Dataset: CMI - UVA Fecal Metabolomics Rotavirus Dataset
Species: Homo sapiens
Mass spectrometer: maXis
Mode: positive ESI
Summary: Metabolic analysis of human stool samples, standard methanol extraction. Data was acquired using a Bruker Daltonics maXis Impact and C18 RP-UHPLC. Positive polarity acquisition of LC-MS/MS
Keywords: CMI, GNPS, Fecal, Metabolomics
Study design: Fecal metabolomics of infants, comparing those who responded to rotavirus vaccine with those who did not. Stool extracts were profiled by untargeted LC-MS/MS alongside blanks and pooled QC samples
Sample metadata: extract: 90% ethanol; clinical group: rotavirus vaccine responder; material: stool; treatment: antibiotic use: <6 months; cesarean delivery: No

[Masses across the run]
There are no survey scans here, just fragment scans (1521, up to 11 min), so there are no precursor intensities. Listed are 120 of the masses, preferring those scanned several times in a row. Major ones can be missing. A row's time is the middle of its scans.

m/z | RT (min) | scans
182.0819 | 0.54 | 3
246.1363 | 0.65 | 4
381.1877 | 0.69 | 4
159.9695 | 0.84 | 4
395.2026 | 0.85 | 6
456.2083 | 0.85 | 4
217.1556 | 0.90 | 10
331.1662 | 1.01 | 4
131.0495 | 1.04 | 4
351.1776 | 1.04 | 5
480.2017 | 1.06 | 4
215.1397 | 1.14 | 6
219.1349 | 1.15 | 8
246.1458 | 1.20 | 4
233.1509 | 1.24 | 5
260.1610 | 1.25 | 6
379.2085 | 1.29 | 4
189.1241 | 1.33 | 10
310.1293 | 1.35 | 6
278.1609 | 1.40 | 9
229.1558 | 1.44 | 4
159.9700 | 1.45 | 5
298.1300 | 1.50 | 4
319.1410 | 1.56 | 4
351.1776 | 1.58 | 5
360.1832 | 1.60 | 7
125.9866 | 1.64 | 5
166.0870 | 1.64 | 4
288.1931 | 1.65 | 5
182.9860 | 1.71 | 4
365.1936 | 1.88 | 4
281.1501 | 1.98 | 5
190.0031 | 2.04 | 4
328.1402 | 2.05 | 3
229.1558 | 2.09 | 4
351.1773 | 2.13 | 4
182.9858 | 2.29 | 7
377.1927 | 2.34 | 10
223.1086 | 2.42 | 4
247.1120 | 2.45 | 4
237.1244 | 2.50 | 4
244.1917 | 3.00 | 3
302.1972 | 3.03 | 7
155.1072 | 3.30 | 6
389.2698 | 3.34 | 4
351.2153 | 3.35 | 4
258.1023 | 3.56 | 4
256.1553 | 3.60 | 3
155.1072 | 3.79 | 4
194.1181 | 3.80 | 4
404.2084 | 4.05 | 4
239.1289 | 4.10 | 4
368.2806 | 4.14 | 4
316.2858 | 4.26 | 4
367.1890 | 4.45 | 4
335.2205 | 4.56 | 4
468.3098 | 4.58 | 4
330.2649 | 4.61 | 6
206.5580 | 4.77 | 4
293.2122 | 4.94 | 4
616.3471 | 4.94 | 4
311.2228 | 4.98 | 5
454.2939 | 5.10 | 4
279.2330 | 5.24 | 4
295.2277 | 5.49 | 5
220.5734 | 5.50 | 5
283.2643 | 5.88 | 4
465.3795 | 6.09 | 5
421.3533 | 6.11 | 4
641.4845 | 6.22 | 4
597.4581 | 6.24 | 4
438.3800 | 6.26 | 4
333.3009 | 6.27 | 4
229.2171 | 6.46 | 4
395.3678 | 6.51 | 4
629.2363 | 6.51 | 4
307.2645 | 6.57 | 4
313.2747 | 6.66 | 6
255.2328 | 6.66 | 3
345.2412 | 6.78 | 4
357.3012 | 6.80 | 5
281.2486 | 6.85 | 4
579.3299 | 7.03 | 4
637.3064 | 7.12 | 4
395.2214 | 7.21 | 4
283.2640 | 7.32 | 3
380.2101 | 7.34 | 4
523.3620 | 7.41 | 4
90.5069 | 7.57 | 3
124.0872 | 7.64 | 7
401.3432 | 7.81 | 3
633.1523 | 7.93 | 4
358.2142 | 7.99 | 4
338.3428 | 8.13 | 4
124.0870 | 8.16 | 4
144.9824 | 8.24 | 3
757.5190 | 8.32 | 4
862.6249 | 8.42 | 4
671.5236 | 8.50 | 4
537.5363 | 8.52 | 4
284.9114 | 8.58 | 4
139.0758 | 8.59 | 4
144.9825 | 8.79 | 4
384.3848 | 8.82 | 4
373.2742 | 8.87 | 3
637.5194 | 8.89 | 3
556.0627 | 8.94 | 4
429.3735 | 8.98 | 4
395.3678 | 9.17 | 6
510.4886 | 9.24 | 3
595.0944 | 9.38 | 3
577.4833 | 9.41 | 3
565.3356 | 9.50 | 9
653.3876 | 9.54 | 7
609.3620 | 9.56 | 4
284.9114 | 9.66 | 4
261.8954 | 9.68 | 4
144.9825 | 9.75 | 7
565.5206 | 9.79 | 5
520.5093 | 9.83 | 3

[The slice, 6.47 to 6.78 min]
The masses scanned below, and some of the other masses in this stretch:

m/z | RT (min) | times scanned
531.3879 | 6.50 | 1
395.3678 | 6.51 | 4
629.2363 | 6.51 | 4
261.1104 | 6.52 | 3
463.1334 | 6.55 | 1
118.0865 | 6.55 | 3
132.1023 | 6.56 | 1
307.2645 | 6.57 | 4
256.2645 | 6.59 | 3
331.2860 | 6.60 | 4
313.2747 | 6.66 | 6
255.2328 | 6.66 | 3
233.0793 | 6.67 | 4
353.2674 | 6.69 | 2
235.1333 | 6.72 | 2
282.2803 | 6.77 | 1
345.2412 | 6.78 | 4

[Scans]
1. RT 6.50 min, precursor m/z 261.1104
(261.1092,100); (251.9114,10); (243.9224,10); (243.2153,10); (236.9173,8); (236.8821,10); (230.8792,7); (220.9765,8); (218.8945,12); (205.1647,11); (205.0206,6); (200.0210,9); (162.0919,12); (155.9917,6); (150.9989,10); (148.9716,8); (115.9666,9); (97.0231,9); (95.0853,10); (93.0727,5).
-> Best ion formula, uncertain: C13H18NaO4+. This scan alone may not settle the call.

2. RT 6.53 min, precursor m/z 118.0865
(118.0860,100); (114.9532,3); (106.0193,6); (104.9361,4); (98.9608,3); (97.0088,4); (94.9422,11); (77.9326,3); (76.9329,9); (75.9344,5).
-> Best ion formula, uncertain: C5H12NO2+.

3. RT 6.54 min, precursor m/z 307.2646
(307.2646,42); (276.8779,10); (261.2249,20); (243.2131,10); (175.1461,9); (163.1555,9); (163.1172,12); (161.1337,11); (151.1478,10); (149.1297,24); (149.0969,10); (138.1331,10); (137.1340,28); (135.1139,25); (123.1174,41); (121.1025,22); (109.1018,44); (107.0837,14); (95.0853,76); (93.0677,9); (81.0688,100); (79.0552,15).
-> Fragments with one fitting formula: 151.1478 C11H19+, 149.0969 C10H13O+, 123.1174 C9H15+, 109.1018 C8H13+, 95.0853 C7H11+.

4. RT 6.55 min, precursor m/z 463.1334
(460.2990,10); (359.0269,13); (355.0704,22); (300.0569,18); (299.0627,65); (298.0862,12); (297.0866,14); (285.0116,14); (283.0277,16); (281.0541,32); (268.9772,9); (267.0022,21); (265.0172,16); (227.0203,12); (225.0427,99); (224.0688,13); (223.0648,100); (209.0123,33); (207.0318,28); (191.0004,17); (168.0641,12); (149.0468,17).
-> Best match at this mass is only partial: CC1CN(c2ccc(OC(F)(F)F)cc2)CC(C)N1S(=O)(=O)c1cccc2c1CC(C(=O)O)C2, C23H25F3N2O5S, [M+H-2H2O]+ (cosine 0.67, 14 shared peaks).

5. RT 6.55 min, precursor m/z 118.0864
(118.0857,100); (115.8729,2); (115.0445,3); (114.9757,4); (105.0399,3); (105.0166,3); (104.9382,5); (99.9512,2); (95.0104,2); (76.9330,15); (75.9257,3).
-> Best ion formula, uncertain: C5H12NO2+.

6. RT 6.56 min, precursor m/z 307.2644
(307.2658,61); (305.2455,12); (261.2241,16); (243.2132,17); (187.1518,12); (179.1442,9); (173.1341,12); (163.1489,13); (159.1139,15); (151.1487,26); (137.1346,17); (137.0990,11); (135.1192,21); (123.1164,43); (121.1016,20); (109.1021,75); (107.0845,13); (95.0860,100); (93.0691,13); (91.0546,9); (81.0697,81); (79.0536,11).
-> Formula candidates: C20H35O2+ 0.86. The first would be C20H34O2 as [M+H]+. Under C20H35O2+: assigned ions: 179.1442 C12H19O+, 163.1489 C12H19+, 151.1487 C11H19+, 123.1164 C9H15+, 121.1016 C9H13+, 109.1021 C8H13+, 95.0860 C7H11+, 93.0691 C7H9+, 91.0546 C7H7+, 81.0697 C6H9+, 79.0536 C6H7+.

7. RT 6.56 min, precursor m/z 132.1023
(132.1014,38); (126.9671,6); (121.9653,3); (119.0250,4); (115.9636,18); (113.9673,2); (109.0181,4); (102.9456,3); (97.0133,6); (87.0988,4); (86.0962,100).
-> [M+H]+ of C6H13NO2; a weak lead is Leucine, CC(C)CC(N)C(=O)O or something close to it. (p = 0.52). Class: Carboxylic acids and derivatives.
Peak assignments:
  86.0962 C5H12N+ (CH2O2 lost)
  132.1014 C6H14NO2+ (precursor)

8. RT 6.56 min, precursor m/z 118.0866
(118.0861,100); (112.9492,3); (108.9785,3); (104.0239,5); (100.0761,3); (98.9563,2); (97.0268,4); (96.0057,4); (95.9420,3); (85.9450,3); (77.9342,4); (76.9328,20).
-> The ion is C5H12NO2+.

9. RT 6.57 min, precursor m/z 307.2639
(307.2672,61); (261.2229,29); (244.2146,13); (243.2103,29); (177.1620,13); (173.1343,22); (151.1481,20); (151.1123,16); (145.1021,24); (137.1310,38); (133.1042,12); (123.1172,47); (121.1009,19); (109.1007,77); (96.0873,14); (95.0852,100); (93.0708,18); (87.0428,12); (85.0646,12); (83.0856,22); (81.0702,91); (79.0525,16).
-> Formula candidates: C20H35O2+ 0.80. The first would be C20H34O2 as [M+H]+. Under C20H35O2+: fragment formulas: 261.2229 C18H29O+, 243.2103 C18H27+, 151.1481 C11H19+, 151.1123 C10H15O+, 145.1021 C11H13+, 123.1172 C9H15+, 121.1009 C9H13+, 109.1007 C8H13+, 95.0852 C7H11+, 93.0708 C7H9+, 85.0646 C5H9O+, 83.0856 C6H11+, 81.0702 C6H9+.

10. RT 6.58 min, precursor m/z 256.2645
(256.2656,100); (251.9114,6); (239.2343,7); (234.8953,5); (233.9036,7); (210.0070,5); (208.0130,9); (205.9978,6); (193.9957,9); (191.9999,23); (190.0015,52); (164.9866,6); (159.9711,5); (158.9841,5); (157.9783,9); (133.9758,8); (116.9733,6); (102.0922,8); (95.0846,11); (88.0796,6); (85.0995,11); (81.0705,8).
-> Fragments with one fitting formula: 102.0922 C5H12NO+.

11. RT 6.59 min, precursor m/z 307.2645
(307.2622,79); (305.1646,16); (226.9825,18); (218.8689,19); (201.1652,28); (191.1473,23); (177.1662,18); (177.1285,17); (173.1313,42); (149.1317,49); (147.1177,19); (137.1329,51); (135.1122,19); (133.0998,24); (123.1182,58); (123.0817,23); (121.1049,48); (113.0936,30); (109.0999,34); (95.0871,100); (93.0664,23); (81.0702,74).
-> The ion is C20H35O2+. Some main peaks are unassigned, so the spectrum may be mixed.

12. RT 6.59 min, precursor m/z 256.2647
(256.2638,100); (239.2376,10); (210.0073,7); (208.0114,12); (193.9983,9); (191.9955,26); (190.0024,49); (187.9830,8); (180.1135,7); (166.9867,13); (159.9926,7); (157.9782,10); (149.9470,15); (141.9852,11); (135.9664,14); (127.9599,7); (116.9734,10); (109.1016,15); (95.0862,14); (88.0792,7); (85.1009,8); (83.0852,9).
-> Best ion formula, uncertain: C16H34NO+. Some main peaks are unassigned, so the spectrum may be mixed.

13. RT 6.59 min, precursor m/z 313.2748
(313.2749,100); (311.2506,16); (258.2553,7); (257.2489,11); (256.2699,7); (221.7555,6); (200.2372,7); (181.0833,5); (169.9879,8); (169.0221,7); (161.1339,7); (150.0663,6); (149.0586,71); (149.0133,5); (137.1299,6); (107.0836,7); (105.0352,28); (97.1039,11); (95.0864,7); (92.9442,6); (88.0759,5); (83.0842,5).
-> Best ion formula, uncertain: C19H37O3+.

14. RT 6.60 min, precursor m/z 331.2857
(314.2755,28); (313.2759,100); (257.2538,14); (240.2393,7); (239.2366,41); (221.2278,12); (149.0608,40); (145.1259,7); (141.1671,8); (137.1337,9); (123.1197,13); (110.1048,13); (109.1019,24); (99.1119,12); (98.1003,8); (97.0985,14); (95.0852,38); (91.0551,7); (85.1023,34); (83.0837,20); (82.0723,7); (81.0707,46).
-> Likely formula C19H38O4 ([M+H]+, ion C19H39O4+).

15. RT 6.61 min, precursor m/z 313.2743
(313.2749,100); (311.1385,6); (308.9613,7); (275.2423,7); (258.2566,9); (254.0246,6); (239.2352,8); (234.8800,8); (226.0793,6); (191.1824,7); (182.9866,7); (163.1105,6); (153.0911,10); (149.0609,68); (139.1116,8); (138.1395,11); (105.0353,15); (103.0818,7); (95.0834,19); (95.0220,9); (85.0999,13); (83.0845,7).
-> Elutes with scan 14, and the two masses fit one molecule, C19H38O4, as [M+H]+ there and [M+H-H2O]+ here. That would make the ion C19H37O3+.

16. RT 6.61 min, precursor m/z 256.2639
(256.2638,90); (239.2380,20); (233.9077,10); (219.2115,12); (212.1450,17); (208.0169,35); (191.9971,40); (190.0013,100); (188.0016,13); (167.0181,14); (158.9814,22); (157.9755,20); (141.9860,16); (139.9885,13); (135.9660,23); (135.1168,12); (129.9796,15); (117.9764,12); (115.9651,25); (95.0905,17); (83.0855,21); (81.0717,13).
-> Best ion formula, uncertain: C16H34NO+. Some main peaks are unassigned, so the spectrum may be mixed.

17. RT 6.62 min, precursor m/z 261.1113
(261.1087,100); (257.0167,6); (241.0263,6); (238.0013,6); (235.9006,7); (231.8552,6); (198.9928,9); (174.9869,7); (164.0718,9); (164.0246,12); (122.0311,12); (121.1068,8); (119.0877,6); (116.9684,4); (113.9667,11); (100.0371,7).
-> Best ion formula, uncertain: C13H18NaO4+. This scan alone may not settle the call.

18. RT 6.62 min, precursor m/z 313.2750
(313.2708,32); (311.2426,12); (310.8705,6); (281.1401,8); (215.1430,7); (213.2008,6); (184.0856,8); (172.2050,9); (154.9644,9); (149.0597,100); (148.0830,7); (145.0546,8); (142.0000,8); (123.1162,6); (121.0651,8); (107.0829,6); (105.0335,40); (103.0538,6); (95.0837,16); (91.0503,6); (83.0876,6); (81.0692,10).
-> Comes out with scan 14, and the two masses fit one molecule, C19H38O4, as [M+H]+ there and [M+H-H2O]+ here. That would make the ion C19H37O3+.

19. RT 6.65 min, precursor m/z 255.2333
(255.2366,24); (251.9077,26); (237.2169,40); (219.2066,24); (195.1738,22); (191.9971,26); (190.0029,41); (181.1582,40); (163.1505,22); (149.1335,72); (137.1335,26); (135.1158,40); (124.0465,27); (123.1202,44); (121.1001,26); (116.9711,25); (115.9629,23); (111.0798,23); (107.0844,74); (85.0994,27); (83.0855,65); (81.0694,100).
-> The ion is C16H31O2+. Some main peaks are unassigned, so the spectrum may be mixed.

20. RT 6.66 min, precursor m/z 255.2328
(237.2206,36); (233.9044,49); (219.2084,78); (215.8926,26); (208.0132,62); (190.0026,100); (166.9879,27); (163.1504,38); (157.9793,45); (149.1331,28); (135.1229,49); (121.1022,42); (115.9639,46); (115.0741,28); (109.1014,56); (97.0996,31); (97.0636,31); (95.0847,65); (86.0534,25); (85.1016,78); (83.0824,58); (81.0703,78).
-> The ion is C16H31O2+. Some main peaks are unassigned, so the spectrum may be mixed.

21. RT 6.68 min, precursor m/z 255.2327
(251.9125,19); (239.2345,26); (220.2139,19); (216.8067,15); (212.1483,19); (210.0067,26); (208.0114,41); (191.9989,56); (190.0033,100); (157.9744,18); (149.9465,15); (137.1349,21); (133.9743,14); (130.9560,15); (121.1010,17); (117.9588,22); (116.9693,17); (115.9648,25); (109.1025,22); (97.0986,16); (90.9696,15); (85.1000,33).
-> Best ion formula, uncertain: C16H31O2+. Some main peaks are unassigned, so the spectrum may be mixed.

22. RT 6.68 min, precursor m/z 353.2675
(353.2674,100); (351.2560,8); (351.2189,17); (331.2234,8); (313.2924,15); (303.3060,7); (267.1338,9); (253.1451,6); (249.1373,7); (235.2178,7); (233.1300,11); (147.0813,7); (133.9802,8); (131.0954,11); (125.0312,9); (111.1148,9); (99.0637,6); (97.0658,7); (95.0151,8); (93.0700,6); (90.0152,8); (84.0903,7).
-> The ion is C19H38NaO4+. This ion alone may not settle the call.

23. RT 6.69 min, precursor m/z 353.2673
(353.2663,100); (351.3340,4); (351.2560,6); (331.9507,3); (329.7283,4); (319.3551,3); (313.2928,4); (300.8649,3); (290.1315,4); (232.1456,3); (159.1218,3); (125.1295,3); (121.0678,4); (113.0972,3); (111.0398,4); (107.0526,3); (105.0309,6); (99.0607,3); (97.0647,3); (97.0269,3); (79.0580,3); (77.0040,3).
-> The ion is C19H38NaO4+. This ion alone may not settle the call.

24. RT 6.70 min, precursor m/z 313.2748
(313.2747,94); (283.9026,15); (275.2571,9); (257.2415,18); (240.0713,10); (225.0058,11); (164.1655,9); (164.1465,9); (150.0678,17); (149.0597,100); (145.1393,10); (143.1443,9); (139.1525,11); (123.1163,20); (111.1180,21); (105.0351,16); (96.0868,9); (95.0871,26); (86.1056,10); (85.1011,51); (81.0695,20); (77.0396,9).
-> Appears at about the same time as scan 14, and the two masses fit one molecule, C19H38O4, as [M+H]+ there and [M+H-H2O]+ here. The ion is then C19H37O3+.

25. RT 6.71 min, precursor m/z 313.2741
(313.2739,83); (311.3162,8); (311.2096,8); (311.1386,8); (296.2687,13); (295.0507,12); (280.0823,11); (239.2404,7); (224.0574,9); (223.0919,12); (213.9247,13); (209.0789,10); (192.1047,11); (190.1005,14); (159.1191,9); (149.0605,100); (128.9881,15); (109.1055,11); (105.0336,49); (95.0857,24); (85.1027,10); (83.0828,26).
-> Elutes with scan 14, and the two masses fit one molecule, C19H38O4, as [M+H]+ there and [M+H-H2O]+ here. So this ion is probably C19H37O3+.

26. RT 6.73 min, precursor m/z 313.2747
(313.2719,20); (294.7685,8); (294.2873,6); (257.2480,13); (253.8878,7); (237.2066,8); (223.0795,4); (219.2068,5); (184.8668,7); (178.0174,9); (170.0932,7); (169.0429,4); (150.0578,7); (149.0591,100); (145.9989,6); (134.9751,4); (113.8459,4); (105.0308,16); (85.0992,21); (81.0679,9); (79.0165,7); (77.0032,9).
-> Comes out with scan 14, and the two masses fit one molecule, C19H38O4, as [M+H]+ there and [M+H-H2O]+ here. So this ion is probably C19H37O3+.

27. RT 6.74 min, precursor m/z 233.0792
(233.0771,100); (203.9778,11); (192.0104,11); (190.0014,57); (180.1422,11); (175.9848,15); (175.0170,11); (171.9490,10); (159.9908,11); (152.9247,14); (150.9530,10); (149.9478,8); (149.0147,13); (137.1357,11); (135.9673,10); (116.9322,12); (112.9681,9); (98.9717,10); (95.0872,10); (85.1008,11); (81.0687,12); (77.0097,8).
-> Unassigned.

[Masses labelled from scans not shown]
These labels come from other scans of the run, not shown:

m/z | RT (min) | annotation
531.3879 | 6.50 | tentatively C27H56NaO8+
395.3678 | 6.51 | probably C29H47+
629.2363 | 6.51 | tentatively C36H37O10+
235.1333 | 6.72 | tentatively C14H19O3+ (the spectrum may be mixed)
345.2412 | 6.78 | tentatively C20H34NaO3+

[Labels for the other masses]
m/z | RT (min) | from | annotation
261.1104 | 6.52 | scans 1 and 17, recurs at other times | tentatively C13H18NaO4+ (perhaps background, or a peak's tail)
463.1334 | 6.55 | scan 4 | unknown
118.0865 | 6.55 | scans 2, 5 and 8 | tentatively C5H12NO2+
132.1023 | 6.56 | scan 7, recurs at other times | tentatively Leucine or an isomer, C6H13NO2 [M+H]+ (perhaps background, or a peak's tail)
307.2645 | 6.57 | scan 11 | probably C20H35O2+ (the spectrum may be mixed)
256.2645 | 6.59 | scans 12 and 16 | tentatively C16H34NO+ (the spectrum may be mixed)
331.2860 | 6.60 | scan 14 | probably C19H38O4 [M+H]+
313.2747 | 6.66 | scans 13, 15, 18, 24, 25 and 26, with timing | probably [M+H-H2O]+ of the molecule that gives 331.2860 (C19H38O4)
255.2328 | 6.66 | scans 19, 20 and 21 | probably C16H31O2+ (the spectrum may be mixed)
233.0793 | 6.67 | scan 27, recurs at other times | unknown (perhaps background, or a peak's tail)
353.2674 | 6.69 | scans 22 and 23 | probably C19H38NaO4+
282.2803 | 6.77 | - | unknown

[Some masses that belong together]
- At 6.60 min, 2 masses probably come from one molecule, C19H38O4: 331.2860 [M+H]+ and 313.2747 [M+H-H2O]+.